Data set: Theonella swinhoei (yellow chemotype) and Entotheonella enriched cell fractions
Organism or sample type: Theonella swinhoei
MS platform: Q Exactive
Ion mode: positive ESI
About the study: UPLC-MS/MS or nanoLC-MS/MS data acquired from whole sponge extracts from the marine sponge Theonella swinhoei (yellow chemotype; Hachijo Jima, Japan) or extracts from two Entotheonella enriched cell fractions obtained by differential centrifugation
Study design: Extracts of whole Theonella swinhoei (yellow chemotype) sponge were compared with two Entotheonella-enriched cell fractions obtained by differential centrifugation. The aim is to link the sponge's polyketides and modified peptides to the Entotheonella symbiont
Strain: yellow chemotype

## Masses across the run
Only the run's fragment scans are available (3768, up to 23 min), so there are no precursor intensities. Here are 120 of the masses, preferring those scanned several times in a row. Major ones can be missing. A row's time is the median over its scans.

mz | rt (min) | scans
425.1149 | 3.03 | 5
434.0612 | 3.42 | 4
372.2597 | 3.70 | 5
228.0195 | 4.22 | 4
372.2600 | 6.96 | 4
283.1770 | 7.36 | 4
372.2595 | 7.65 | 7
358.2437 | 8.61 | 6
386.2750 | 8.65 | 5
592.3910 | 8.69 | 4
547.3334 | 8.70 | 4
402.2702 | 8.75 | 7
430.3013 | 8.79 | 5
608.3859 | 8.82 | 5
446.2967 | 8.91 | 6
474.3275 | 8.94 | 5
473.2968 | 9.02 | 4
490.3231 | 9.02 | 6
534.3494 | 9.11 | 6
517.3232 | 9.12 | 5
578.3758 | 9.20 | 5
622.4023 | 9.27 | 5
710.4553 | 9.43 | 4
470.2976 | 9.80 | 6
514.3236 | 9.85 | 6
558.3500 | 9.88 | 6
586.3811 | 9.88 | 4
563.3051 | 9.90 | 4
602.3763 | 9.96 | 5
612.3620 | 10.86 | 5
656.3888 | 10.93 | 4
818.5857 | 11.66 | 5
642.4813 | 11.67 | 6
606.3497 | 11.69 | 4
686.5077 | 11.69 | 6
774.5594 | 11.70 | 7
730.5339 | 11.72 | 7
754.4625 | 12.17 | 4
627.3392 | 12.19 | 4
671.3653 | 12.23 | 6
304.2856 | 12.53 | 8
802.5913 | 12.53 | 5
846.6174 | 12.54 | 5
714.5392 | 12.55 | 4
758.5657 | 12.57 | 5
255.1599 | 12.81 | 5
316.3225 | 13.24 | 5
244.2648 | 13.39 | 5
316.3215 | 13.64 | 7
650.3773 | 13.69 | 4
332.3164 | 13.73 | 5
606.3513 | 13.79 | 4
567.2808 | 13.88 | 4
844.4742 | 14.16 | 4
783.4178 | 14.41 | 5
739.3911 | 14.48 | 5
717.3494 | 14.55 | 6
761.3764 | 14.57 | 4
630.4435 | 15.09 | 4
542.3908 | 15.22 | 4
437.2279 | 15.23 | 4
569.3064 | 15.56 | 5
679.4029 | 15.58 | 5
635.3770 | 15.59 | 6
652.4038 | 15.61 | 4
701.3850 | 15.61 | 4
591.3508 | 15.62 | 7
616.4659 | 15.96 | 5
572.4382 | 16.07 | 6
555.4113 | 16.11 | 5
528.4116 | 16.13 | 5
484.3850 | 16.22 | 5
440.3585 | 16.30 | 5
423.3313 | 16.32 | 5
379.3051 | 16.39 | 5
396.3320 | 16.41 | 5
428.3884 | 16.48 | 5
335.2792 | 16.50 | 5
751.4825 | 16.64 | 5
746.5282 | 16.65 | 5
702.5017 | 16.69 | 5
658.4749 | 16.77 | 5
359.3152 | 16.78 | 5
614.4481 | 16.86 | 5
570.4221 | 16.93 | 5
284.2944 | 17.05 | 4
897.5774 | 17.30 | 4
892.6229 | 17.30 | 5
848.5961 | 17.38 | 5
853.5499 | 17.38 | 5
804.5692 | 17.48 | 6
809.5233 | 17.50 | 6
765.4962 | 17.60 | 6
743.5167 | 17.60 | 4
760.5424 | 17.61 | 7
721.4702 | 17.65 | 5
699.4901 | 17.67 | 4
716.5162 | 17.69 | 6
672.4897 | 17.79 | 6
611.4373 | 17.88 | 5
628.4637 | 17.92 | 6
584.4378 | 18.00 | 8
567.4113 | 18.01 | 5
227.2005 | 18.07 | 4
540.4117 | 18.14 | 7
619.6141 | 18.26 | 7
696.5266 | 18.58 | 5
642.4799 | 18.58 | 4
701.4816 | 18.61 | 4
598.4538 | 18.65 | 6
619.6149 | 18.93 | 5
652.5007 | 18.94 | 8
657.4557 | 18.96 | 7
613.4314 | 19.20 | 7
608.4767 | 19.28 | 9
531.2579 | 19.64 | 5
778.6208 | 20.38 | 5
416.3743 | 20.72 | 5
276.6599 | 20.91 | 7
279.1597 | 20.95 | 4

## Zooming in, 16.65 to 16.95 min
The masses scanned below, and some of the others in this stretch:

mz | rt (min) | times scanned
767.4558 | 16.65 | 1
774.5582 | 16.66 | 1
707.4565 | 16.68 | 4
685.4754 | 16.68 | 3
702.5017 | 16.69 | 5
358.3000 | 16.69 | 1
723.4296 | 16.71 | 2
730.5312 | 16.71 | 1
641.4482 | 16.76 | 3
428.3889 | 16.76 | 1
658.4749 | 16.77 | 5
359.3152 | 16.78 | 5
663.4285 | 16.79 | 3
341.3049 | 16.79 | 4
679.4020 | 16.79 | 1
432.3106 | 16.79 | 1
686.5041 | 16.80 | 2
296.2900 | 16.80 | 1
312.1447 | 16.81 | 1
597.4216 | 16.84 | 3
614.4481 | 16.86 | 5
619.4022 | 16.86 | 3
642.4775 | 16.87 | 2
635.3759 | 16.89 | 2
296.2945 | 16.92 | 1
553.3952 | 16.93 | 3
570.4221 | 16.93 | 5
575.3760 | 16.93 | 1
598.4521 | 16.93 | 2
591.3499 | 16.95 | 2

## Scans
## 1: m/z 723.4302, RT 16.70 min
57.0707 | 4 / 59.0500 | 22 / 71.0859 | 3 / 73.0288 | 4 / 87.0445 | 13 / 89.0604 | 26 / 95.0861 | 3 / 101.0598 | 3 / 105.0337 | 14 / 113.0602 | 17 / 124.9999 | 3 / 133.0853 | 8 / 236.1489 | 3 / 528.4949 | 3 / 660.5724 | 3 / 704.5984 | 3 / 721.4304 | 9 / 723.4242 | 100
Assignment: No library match. Formula: undetermined. Low-mass fragments fit 113.0602 C6H9O2+, 89.0604 C4H9O2+, 87.0445 C4H7O2+, 73.0288 C3H5O2+, 59.0500 C3H7O+. Possible markers: 89.0604 (polyethylene glycol unit).

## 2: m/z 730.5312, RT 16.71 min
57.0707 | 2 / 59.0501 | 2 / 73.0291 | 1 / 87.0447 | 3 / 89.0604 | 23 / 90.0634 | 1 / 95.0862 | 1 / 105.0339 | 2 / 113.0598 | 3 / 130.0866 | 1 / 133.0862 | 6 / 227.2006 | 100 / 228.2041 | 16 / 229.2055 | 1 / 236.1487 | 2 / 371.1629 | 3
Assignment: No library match. Candidate ion formulas, none certain: C40H76NO8S+, score 0.24. Low-mass fragments fit 89.0604 C4H9O2+. Possible markers: 89.0604 (polyethylene glycol unit).

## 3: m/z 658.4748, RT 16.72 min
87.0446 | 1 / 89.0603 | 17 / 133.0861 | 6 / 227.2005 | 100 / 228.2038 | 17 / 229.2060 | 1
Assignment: [M+NH4]+ of C32H64O12; a weak lead is CCCCCCCCCCCC(=O)OCCOCCOCCOCCOCCOCCOCCOCCOCCOCCO or something close to it. (p = 0.55) Class: Fatty Acyls.

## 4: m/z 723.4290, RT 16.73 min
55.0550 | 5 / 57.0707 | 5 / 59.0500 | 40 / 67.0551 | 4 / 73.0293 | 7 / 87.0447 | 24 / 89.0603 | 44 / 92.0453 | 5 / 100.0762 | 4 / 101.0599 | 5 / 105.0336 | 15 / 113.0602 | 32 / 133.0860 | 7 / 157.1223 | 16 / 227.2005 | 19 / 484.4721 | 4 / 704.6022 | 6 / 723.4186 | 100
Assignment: Ion C34H68KO13+, likely [M+K]+ of C34H68O13; structure open. Another ion of the same compound would help confirm this. (p = 0.75)

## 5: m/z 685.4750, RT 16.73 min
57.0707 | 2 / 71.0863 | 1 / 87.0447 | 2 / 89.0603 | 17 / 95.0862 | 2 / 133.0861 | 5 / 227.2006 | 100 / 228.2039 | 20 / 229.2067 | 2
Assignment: Elutes with scan 4, and the two masses fit one molecule, C34H68O13, as [M+K]+ there and [M+H]+ here. [M+H]+ of C34H68O13; probably CCCCCCCCCCCC(=O)OCCOCCOCCOCCOCCOCCOCCOCCOCCOCCOCCO or a near isomer. (p = 0.74)

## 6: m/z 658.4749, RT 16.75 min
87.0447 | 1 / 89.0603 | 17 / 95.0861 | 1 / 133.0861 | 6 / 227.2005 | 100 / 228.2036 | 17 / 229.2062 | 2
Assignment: [M+NH4]+ of C32H64O12; a weak lead is CCCCCCCCCCCC(=O)OCCOCCOCCOCCOCCOCCOCCOCCOCCOCCO or something close to it. (p = 0.56) Class: Fatty Acyls.

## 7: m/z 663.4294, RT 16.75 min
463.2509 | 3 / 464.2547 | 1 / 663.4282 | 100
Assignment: Appears at about the same time as scan 3, and the two masses fit one molecule, C32H64O12, as [M+NH4]+ there and [M+Na]+ here. [M+Na]+ of C32H64O12; probably CCCCCCCCCCCC(=O)OCCOCCOCCOCCOCCOCCOCCOCCOCCOCCO or a near isomer. (p = 0.73) Class: Fatty Acyls. Another ion of the same compound would help confirm this.

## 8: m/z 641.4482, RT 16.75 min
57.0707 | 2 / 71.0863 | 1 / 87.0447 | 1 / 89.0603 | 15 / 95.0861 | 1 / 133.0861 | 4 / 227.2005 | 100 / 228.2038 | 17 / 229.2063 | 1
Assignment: Appears at about the same time as scan 7, and together they fit one molecule, C32H64O12, as [M+Na]+ there and [M+H]+ here. [M+H]+ of C32H64O12; probably CCCCCCCCCCCC(=O)OCCOCCOCCOCCOCCOCCOCCOCCOCCOCCO or a near isomer. (p = 0.78) Class: Fatty Acyls.

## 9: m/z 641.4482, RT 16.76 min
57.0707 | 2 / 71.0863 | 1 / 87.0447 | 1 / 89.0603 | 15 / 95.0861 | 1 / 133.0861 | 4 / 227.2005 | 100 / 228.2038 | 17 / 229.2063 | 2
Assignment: Appears at about the same time as scan 7, and together they fit one molecule, C32H64O12, as [M+Na]+ there and [M+H]+ here. [M+H]+ of C32H64O12; probably CCCCCCCCCCCC(=O)OCCOCCOCCOCCOCCOCCOCCOCCOCCOCCO or a near isomer. (p = 0.78)

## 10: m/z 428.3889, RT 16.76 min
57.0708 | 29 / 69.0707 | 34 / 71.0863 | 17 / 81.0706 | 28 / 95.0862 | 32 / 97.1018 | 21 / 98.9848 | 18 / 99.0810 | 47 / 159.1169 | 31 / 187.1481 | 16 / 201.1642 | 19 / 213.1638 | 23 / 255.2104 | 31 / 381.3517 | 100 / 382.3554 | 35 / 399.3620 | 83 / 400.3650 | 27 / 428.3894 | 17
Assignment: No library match. Candidate ion formulas, none certain: C29H50NO+, score 0.82. If right, neutral C29H49NO, [M+H]+. Low-mass fragments fit 159.1169 C12H15+, 99.0810 C6H11O+, 95.0862 C7H11+, 69.0707 C5H9+, 57.0708 C4H9+.

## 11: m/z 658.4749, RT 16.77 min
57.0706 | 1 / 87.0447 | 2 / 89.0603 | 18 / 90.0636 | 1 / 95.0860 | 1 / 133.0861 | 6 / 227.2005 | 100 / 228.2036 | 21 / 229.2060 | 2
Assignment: Appears at about the same time as scan 7, and together they fit one molecule, C32H64O12, as [M+Na]+ there and [M+NH4]+ here. [M+NH4]+ of C32H64O12; a weak lead is CCCCCCCCCCCC(=O)OCCOCCOCCOCCOCCOCCOCCOCCOCCOCCO or something close to it. (p = 0.56) Class: Fatty Acyls.

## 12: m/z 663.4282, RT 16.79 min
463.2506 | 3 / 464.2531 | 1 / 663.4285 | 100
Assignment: Comes out with scan 3, and the two masses fit one molecule, C32H64O12, as [M+NH4]+ there and [M+Na]+ here. [M+Na]+ of C32H64O12; a weak lead is CCCCCCCCCCCC(=O)OCCOCCOCCOCCOCCOCCOCCOCCOCCOCCO or something close to it. (p = 0.65) Class: Fatty Acyls. Another ion of the same compound would help confirm this.

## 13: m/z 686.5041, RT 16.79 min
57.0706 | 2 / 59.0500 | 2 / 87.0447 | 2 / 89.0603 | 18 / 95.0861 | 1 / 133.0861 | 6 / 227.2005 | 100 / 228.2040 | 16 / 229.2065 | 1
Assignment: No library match. Candidate ion formulas, none certain: C34H72NO12+, score 0.08. Low-mass fragments fit 89.0603 C4H9O2+. Possible markers: 89.0603 (polyethylene glycol unit).

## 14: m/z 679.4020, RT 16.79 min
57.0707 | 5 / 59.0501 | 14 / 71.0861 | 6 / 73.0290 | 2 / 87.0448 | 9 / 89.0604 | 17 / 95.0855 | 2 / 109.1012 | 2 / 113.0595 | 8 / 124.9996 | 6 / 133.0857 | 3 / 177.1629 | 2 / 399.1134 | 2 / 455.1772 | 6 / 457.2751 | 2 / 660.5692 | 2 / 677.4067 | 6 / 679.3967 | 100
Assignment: Comes out with scan 7, and together they fit one molecule, C32H64O12, as [M+Na]+ there and [M+K]+ here. Going by this scan only: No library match. Formula: undetermined. Low-mass fragments fit 89.0604 C4H9O2+, 87.0448 C4H7O2+, 71.0861 C5H11+, 59.0501 C3H7O+, 57.0707 C4H9+. Possible markers: 89.0604 (polyethylene glycol unit).

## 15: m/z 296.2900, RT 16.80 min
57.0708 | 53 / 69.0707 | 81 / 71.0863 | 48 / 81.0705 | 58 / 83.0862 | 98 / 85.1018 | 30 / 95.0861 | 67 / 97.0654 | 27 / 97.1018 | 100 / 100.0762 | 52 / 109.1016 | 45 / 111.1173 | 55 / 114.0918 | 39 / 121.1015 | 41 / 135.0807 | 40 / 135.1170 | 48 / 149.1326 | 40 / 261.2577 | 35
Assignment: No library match. Formula: undetermined. Low-mass fragments fit 95.0861 C7H11+, 83.0862 C6H11+, 81.0705 C6H9+, 69.0707 C5H9+, 57.0708 C4H9+.

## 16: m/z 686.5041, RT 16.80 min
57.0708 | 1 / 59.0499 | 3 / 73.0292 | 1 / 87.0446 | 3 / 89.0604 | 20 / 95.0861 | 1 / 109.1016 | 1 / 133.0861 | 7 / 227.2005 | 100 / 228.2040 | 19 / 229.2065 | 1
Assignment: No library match. Candidate ion formulas, none certain: C34H72NO12+, score 0.09. Low-mass fragments fit 89.0604 C4H9O2+. Possible markers: 89.0604 (polyethylene glycol unit).

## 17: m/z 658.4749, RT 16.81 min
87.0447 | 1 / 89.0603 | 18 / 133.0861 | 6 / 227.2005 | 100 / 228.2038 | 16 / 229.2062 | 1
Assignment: Elutes with scan 7, and the two masses fit one molecule, C32H64O12, as [M+Na]+ there and [M+NH4]+ here. [M+NH4]+ of C32H64O12; a weak lead is CCCCCCCCCCCC(=O)OCCOCCOCCOCCOCCOCCOCCOCCOCCOCCO or something close to it. (p = 0.55)

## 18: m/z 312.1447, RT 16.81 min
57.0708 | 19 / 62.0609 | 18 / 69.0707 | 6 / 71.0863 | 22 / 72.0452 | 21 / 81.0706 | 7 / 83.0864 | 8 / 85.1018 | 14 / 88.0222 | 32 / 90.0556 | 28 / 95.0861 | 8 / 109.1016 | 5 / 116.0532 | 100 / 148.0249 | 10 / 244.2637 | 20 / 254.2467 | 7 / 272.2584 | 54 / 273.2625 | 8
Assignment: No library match. Formula: undetermined. Low-mass fragments fit 90.0556 C3H8NO2+, 72.0452 C3H6NO+, 71.0863 C5H11+, 62.0609 C2H8NO+, 57.0708 C4H9+.

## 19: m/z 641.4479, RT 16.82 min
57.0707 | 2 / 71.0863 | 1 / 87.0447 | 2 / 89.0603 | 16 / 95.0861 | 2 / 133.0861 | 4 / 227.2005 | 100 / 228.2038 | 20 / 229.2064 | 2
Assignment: Elutes with scan 7, and the two masses fit one molecule, C32H64O12, as [M+Na]+ there and [M+H]+ here. [M+H]+ of C32H64O12; probably CCCCCCCCCCCC(=O)OCCOCCOCCOCCOCCOCCOCCOCCOCCOCCO or a near isomer. (p = 0.78) Class: Fatty Acyls.

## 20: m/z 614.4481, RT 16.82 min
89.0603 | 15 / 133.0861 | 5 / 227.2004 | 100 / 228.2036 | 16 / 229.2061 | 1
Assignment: [M+NH4]+ of C30H60O11; probably CCCCCCCCCCCC(=O)OCCOCCOCCOCCOCCOCCOCCOCCOCCO or a near isomer. (p = 0.72) Class: Fatty Acyls.

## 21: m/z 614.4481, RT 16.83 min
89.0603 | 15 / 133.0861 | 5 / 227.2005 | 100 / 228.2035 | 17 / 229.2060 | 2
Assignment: [M+NH4]+ of C30H60O11; probably CCCCCCCCCCCC(=O)OCCOCCOCCOCCOCCOCCOCCOCCOCCO or a near isomer. (p = 0.71) Class: Fatty Acyls.

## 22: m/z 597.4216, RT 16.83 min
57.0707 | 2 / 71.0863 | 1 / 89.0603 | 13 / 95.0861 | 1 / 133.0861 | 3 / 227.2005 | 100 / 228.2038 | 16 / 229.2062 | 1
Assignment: Appears at about the same time as scan 20, and the two masses fit one molecule, C30H60O11, as [M+NH4]+ there and [M+H]+ here. [M+H]+ of C30H60O11; probably CCCCCCCCCCCC(=O)OCCOCCOCCOCCOCCOCCOCCOCCOCCO or a near isomer. (p = 0.70) Class: Fatty Acyls.

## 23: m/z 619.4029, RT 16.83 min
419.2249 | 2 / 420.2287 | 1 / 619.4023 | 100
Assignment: Elutes with scan 20, and together they fit one molecule, C30H60O11, as [M+NH4]+ there and [M+Na]+ here. [M+Na]+ of C30H60O11; a weak lead is CCCCCCCCCCCC(=O)OCCOCCOCCOCCOCCOCCOCCOCCOCCO or something close to it. (p = 0.65) Class: Fatty Acyls. Another ion of the same compound would help confirm this.

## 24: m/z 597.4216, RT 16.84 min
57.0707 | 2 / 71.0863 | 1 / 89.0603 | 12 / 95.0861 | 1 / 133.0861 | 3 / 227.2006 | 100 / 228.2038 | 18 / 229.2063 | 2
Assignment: Elutes with scan 20, and the two masses fit one molecule, C30H60O11, as [M+NH4]+ there and [M+H]+ here. [M+H]+ of C30H60O11; probably CCCCCCCCCCCC(=O)OCCOCCOCCOCCOCCOCCOCCOCCOCCO or a near isomer. (p = 0.70) Class: Fatty Acyls.

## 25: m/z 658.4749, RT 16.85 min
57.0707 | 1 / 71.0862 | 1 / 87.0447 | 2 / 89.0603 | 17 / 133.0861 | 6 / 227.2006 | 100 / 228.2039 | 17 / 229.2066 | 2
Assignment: Elutes with scan 7, and the two masses fit one molecule, C32H64O12, as [M+Na]+ there and [M+NH4]+ here. [M+NH4]+ of C32H64O12; a weak lead is CCCCCCCCCCCC(=O)OCCOCCOCCOCCOCCOCCOCCOCCOCCOCCO or something close to it. (p = 0.56) Class: Fatty Acyls.

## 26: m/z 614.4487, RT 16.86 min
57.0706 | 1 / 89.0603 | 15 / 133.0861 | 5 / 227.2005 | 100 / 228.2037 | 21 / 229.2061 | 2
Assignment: [M+NH4]+ of C30H60O11; a weak lead is CCCCCCCCCCCC(=O)OCCOCCOCCOCCOCCOCCOCCOCCOCCO or something close to it. (p = 0.52). Class: Fatty Acyls.
Candidates for C30H60O11 [M+NH4]+, with the chance of each: CCCCCCCCCCCC(=O)OCCOCCOCCOCCOCCOCCOCCOCCOCCO: 0.49; other: 0.51

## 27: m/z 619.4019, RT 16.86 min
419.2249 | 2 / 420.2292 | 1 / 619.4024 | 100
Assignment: Comes out with scan 20, and together they fit one molecule, C30H60O11, as [M+NH4]+ there and [M+Na]+ here. [M+Na]+ of C30H60O11; a weak lead is CCCCCCCCCCCC(=O)OCCOCCOCCOCCOCCOCCOCCOCCOCCO or something close to it. (p = 0.58) Class: Fatty Acyls. Another ion of the same compound would help confirm this.

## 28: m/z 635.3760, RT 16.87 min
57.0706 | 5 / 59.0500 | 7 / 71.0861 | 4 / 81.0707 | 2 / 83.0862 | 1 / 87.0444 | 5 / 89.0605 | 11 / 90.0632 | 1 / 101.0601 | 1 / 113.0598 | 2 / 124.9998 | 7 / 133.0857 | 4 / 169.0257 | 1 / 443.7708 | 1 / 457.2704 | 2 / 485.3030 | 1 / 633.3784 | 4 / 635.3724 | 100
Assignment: Elutes with scan 20, and together they fit one molecule, C30H60O11, as [M+NH4]+ there and [M+K]+ here. Without that clue: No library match. Formula: undetermined. Low-mass fragments fit 89.0605 C4H9O2+, 87.0444 C4H7O2+, 71.0861 C5H11+, 59.0500 C3H7O+, 57.0706 C4H9+. Possible markers: 89.0605 (polyethylene glycol unit).

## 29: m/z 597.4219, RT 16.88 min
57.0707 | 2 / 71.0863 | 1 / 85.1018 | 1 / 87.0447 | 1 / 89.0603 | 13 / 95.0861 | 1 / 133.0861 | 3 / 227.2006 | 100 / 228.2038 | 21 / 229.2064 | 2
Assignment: Comes out with scan 20, and together they fit one molecule, C30H60O11, as [M+NH4]+ there and [M+H]+ here. [M+H]+ of C30H60O11; probably CCCCCCCCCCCC(=O)OCCOCCOCCOCCOCCOCCOCCOCCOCCO or a near isomer. (p = 0.70) Class: Fatty Acyls.

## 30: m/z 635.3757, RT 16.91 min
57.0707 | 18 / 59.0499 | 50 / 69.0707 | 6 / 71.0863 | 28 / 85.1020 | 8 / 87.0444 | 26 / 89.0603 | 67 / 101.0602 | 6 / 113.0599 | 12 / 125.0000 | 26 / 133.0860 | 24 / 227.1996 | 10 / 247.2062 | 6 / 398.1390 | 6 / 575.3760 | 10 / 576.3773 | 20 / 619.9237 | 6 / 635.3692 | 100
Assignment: Elutes with scan 20, and together they fit one molecule, C30H60O11, as [M+NH4]+ there and [M+K]+ here. Going by this scan only: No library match. Formula: undetermined. Low-mass fragments fit 89.0603 C4H9O2+, 87.0444 C4H7O2+, 71.0863 C5H11+, 59.0499 C3H7O+, 57.0707 C4H9+. Possible markers: 89.0603 (polyethylene glycol unit).

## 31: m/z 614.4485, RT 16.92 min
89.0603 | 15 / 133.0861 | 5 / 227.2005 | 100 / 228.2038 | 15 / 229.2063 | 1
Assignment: [M+NH4]+ of C30H60O11; probably CCCCCCCCCCCC(=O)OCCOCCOCCOCCOCCOCCOCCOCCOCCO or a near isomer. (p = 0.72) Class: Fatty Acyls.

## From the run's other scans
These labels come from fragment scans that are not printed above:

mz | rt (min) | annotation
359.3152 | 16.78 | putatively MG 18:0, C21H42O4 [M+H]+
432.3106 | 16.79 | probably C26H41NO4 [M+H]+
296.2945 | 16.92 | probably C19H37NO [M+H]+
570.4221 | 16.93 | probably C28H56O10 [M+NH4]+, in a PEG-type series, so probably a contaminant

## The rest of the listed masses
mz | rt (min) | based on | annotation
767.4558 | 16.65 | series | probably a PEG-type polymer or detergent, one of a series with steps of C2H4O
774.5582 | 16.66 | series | probably a PEG-type polymer or detergent, one of a series with steps of C2H4O
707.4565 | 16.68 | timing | probably [M+Na]+ of the molecule that gives 685.4754 (C34H68O13), usually a lab contaminant
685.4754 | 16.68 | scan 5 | likely CCCCCCCCCCCC(=O)OCCOCCOCCOCCOCCOCCOCCOCCOCCOCCOCCO or an isomer, C34H68O13 [M+H]+, usually a lab contaminant
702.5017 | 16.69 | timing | probably [M+NH4]+ of the molecule that gives 685.4754 (C34H68O13), usually a lab contaminant
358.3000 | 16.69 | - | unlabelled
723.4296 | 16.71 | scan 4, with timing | probably [M+K]+ of the molecule that gives 685.4754 (C34H68O13), usually a lab contaminant
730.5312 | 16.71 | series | probably a PEG-type polymer or detergent, one of a series with steps of C2H4O
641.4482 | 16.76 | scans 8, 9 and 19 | likely CCCCCCCCCCCC(=O)OCCOCCOCCOCCOCCOCCOCCOCCOCCOCCO or an isomer, C32H64O12 [M+H]+, usually a lab contaminant
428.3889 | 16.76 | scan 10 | unlabelled
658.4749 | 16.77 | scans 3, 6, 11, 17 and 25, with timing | probably [M+NH4]+ of the molecule that gives 641.4482 (C32H64O12), usually a lab contaminant
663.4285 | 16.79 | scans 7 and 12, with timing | probably [M+Na]+ of the molecule that gives 641.4482 (C32H64O12), usually a lab contaminant
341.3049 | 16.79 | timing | probably [M+H-H2O]+ of the molecule that gives 359.3152 (putatively MG 18:0)
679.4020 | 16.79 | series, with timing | probably [M+K]+ of the molecule that gives 641.4482 (C32H64O12), usually a lab contaminant
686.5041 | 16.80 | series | probably a PEG-type polymer or detergent, one of a series with steps of C2H4O
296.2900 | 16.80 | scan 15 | unlabelled
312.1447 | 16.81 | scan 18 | unlabelled
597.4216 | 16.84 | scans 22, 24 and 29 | likely CCCCCCCCCCCC(=O)OCCOCCOCCOCCOCCOCCOCCOCCOCCO or an isomer, C30H60O11 [M+H]+, usually a lab contaminant
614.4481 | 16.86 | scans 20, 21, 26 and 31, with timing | probably [M+NH4]+ of the molecule that gives 597.4216 (likely CCCCCCCCCCCC(=O)OCCOCCOCCOCCOCCOCCOCCOCCOCCO or an isomer), usually a lab contaminant
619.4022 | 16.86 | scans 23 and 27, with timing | probably [M+Na]+ of the molecule that gives 597.4216 (likely CCCCCCCCCCCC(=O)OCCOCCOCCOCCOCCOCCOCCOCCOCCO or an isomer), usually a lab contaminant
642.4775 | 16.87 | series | probably a PEG-type polymer or detergent, one of a series with steps of C2H4O
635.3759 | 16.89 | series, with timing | probably [M+K]+ of the molecule that gives 597.4216 (likely CCCCCCCCCCCC(=O)OCCOCCOCCOCCOCCOCCOCCOCCOCCO or an isomer), usually a lab contaminant
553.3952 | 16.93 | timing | probably [M+H]+ of the molecule that gives 570.4221 (C28H56O10), in a PEG-type series, so probably a contaminant
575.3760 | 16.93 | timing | probably [M+Na]+ of the molecule that gives 570.4221 (C28H56O10), in a PEG-type series, so probably a contaminant
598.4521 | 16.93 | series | probably a PEG-type polymer or detergent, one of a series with steps of C2H4O
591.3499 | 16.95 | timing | probably [M+K]+ of the molecule that gives 570.4221 (C28H56O10), in a PEG-type series, so probably a contaminant

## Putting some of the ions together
- At 16.68 min, 4 masses probably come from one molecule, likely CCCCCCCCCCCC(=O)OCCOCCOCCOCCOCCOCCOCCOCCOCCOCCOCCO or an isomer (C34H68O13), usually a lab contaminant: 685.4754 [M+H]+, 707.4565 [M+Na]+, 702.5017 [M+NH4]+ and 723.4296 [M+K]+.
- At 16.76 min, 4 masses probably come from one molecule, likely CCCCCCCCCCCC(=O)OCCOCCOCCOCCOCCOCCOCCOCCOCCOCCO or an isomer (C32H64O12), usually a lab contaminant: 641.4482 [M+H]+, 663.4285 [M+Na]+, 658.4749 [M+NH4]+ and 679.4020 [M+K]+.
- At 16.78 min, 2 masses probably come from one molecule, putatively MG 18:0 (C21H42O4): 359.3152 [M+H]+ and 341.3049 [M+H-H2O]+.
- At 16.84 min, 4 masses probably come from one molecule, likely CCCCCCCCCCCC(=O)OCCOCCOCCOCCOCCOCCOCCOCCOCCO or an isomer (C30H60O11), usually a lab contaminant: 597.4216 [M+H]+, 619.4022 [M+Na]+, 614.4481 [M+NH4]+ and 635.3759 [M+K]+.
- At 16.93 min, 4 masses probably come from one molecule, C28H56O10, in a PEG-type series, so probably a contaminant: 570.4221 [M+NH4]+, 553.3952 [M+H]+, 575.3760 [M+Na]+ and 591.3499 [M+K]+.